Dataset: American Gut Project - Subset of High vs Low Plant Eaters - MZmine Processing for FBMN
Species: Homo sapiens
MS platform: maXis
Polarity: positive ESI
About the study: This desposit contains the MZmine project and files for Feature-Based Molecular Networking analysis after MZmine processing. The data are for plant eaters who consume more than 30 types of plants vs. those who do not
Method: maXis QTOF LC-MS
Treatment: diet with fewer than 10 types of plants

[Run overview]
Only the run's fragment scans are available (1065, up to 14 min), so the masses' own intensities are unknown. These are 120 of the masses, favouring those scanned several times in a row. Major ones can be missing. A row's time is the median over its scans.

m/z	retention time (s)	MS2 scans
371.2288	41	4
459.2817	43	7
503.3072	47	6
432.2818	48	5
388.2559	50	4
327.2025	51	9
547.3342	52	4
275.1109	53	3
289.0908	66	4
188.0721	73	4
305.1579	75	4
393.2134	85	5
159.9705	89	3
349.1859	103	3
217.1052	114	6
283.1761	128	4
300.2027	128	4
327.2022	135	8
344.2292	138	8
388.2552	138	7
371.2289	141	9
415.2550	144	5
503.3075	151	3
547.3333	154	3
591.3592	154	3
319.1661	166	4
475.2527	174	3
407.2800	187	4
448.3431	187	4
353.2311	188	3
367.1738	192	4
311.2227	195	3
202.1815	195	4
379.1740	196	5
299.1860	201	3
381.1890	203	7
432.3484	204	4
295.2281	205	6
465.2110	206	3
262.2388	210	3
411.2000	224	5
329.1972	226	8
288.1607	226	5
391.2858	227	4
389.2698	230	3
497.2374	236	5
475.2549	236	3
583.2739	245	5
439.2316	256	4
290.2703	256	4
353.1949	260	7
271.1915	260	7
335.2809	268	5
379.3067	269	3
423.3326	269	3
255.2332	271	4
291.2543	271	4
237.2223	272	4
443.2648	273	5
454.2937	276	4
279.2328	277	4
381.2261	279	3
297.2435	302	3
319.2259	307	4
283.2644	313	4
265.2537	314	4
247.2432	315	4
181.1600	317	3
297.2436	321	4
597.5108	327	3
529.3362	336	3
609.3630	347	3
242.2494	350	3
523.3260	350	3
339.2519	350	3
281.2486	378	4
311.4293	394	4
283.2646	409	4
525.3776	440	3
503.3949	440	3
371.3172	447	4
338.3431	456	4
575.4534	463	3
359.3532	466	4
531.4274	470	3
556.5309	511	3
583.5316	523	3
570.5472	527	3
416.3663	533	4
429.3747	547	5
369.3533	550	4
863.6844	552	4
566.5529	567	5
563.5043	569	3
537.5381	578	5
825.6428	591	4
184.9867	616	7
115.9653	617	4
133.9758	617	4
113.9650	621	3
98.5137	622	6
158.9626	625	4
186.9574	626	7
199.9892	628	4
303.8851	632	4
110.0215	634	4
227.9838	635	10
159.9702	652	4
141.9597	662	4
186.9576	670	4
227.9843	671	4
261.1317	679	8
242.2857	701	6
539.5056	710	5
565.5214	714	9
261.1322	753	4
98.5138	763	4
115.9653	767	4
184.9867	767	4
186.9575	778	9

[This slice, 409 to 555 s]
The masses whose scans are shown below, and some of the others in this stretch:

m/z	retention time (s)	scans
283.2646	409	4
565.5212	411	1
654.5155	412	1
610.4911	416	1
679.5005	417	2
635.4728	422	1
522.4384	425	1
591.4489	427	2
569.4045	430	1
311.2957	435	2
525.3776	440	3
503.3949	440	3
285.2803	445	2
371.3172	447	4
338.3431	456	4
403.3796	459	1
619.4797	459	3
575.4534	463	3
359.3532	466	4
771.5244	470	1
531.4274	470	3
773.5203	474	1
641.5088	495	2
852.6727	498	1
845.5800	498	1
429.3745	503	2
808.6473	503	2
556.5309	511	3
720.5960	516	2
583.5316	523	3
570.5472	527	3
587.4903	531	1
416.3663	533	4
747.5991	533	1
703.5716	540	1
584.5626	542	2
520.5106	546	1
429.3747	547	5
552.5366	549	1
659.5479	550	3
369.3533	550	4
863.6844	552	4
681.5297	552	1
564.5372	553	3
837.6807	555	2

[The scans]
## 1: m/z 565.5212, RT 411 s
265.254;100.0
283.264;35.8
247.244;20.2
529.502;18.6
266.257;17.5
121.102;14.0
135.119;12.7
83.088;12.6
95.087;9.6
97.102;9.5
Ion formula C36H69O4+; adduct and structure open.

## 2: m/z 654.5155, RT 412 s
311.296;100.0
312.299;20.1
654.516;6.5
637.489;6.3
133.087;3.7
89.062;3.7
Ion formula C34H72NO10+; adduct and structure open.

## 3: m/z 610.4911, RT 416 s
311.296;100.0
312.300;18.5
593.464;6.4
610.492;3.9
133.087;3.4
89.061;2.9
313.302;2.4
[M+NH4]+ of C32H64O9; a weak lead is CCCCCCCCCCCCCCCCCC(=O)OCCOCCOCCOCCOCCOCCOCCO or something close to it. Estimated probability 0.58.
Assigned peaks:
- 311.296 = C20H39O2+
- 610.492 = C32H68NO9+ (precursor)

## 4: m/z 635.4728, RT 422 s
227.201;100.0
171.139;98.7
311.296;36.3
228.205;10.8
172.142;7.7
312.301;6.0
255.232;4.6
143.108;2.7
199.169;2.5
Best ion formula, uncertain: C34H67O10+.

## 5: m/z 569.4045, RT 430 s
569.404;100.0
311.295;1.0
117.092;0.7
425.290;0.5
Best ion formula, uncertain: C30H58NaO8+. This ion alone may not settle the call. Estimated probability 0.88.
Assigned peaks:
- 117.092 = C6H13O2+
- 425.290 = C22H42NaO6+
- 569.404 = C30H58NaO8+ (precursor)

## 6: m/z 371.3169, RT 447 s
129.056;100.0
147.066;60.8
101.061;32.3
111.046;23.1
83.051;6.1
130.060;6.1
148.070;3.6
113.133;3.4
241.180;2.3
[M+H]+ of C22H42O4, probably Di(2-ethylhexyl) adipate, CCCCC(CC)COC(=O)CCCCC(=O)OCC(CC)CCCC. Estimated probability 0.71.
Chance of each structure for C22H42O4 [M+H]+:
- 0.71 Di(2-ethylhexyl) adipate, CCCCC(CC)COC(=O)CCCCC(=O)OCC(CC)CCCC
- 0.05 bis(2,2,4-trimethylpentyl) hexanedioate, CC(C)CC(C)(C)COC(=O)CCCCC(=O)OCC(C)(C)CC(C)C
- 0.04 Dioctyl adipate, CCCCCCCCOC(=O)CCCCC(=O)OCCCCCCCC
- 0.20 not listed
Assigned peaks:
- 83.051 = C5H7O+
- 101.061 = C5H9O2+
- 111.046 = C6H7O2+
- 129.056 = C6H9O3+
- 147.066 = C6H11O4+

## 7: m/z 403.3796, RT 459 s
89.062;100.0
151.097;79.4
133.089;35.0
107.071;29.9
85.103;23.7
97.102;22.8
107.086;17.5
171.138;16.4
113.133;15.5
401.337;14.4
Ion formula C24H51O4+; adduct and structure open. A better scan would help confirm this.

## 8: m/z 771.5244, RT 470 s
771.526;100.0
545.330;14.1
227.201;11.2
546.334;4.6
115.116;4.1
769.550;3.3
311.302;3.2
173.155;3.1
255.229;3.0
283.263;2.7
Low-mass fragments fit 173.155 C10H21O2+. No confident formula. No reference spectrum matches.

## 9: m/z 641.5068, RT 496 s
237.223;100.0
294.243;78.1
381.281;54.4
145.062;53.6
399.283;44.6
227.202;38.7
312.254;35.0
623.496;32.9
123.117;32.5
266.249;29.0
Low-mass fragments fit 145.062 C5H9N2O3+. No confident formula. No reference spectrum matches.

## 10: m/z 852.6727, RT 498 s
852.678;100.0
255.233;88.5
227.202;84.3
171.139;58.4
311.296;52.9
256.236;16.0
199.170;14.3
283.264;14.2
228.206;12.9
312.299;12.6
Low-mass fragments fit 171.139 C10H19O2+. No confident formula. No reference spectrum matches.

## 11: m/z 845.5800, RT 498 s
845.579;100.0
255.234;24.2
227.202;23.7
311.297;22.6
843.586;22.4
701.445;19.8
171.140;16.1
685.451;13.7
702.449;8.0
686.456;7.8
No confident formula. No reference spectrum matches.

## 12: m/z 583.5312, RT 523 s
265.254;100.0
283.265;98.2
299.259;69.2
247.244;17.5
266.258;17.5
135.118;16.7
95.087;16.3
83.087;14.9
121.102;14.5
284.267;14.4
Ion C36H71O5+, likely [M+H]+ of C36H70O5; structure open.

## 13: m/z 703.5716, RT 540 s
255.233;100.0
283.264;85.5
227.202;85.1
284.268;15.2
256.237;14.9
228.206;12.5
Best ion formula, uncertain: C40H79O9+. Estimated probability 0.31.
Assigned peaks:
- 227.202 = C14H27O2+
- 283.264 = C18H35O2+

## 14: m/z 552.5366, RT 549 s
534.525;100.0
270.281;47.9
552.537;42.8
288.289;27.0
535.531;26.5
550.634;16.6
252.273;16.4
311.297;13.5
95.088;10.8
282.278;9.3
Ion formula C35H70NO3+; adduct and structure open. A better scan would help confirm this.

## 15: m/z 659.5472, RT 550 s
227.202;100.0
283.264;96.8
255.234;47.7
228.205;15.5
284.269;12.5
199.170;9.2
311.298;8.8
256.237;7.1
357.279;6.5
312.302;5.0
Best ion formula, uncertain: C38H75O8+. This ion alone may not settle the call. Estimated probability 0.56.
Assigned peaks:
- 199.170 = C12H23O2+
- 227.202 = C14H27O2+
- 255.234 = C16H31O2+
- 311.298 = C20H39O2+

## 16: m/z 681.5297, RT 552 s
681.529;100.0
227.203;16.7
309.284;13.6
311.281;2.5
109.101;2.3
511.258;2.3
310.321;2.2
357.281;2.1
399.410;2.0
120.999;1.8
Low-mass fragments fit 109.101 C8H13+. No confident formula. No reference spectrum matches.

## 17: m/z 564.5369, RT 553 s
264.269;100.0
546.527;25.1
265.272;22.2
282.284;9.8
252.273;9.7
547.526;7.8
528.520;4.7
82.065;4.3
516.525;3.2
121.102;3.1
Ion formula C36H70NO3+; adduct and structure open. A better scan would help confirm this.

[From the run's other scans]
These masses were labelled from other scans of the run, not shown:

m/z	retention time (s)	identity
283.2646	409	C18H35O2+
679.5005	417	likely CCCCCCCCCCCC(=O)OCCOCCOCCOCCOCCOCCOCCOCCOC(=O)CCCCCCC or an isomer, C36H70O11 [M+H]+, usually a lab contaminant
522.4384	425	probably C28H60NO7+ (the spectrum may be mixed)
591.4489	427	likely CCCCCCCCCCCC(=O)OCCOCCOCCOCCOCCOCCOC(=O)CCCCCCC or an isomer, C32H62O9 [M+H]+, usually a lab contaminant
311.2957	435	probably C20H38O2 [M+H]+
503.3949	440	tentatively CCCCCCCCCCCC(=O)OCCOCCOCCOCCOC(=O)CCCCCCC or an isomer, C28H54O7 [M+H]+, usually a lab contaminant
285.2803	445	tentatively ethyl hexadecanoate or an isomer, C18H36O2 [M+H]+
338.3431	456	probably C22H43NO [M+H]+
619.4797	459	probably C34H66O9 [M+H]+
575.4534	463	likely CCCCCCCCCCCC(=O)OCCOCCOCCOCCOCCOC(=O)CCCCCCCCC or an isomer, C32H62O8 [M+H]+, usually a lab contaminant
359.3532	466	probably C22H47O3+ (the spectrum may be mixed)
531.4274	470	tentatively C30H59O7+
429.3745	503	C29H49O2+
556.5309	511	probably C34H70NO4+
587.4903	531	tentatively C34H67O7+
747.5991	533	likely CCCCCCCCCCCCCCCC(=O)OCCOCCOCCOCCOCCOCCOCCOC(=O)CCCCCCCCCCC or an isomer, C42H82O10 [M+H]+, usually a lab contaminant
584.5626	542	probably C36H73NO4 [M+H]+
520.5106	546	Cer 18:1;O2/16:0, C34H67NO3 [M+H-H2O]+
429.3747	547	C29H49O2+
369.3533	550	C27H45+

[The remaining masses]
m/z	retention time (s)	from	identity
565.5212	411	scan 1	probably C36H69O4+
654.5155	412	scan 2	probably C34H72NO10+
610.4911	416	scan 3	tentatively CCCCCCCCCCCCCCCCCC(=O)OCCOCCOCCOCCOCCOCCOCCO or an isomer, C32H64O9 [M+NH4]+, usually a lab contaminant
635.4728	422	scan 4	tentatively C34H67O10+
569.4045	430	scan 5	tentatively C30H58NaO8+
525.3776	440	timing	probably [M+Na]+ of the molecule that gives 503.3949 (tentatively CCCCCCCCCCCC(=O)OCCOCCOCCOCCOC(=O)CCCCCCC or an isomer), usually a lab contaminant
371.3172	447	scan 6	likely Di(2-ethylhexyl) adipate, C22H42O4 [M+H]+, usually a lab contaminant
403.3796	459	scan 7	probably C24H51O4+
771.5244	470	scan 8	no label
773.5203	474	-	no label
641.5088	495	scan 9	no label
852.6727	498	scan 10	no label
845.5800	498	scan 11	no label
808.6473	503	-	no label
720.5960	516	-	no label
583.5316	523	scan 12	probably C36H70O5 [M+H]+
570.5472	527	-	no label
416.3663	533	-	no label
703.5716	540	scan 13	tentatively C40H79O9+
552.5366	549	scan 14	probably C35H70NO3+
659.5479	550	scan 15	tentatively C38H75O8+
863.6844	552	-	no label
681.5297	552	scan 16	no label
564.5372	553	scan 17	probably C36H70NO3+
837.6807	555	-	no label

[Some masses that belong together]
- At 440 s, 2 masses probably come from one molecule, tentatively CCCCCCCCCCCC(=O)OCCOCCOCCOCCOC(=O)CCCCCCC or an isomer (C28H54O7), usually a lab contaminant: 503.3949 [M+H]+ and 525.3776 [M+Na]+.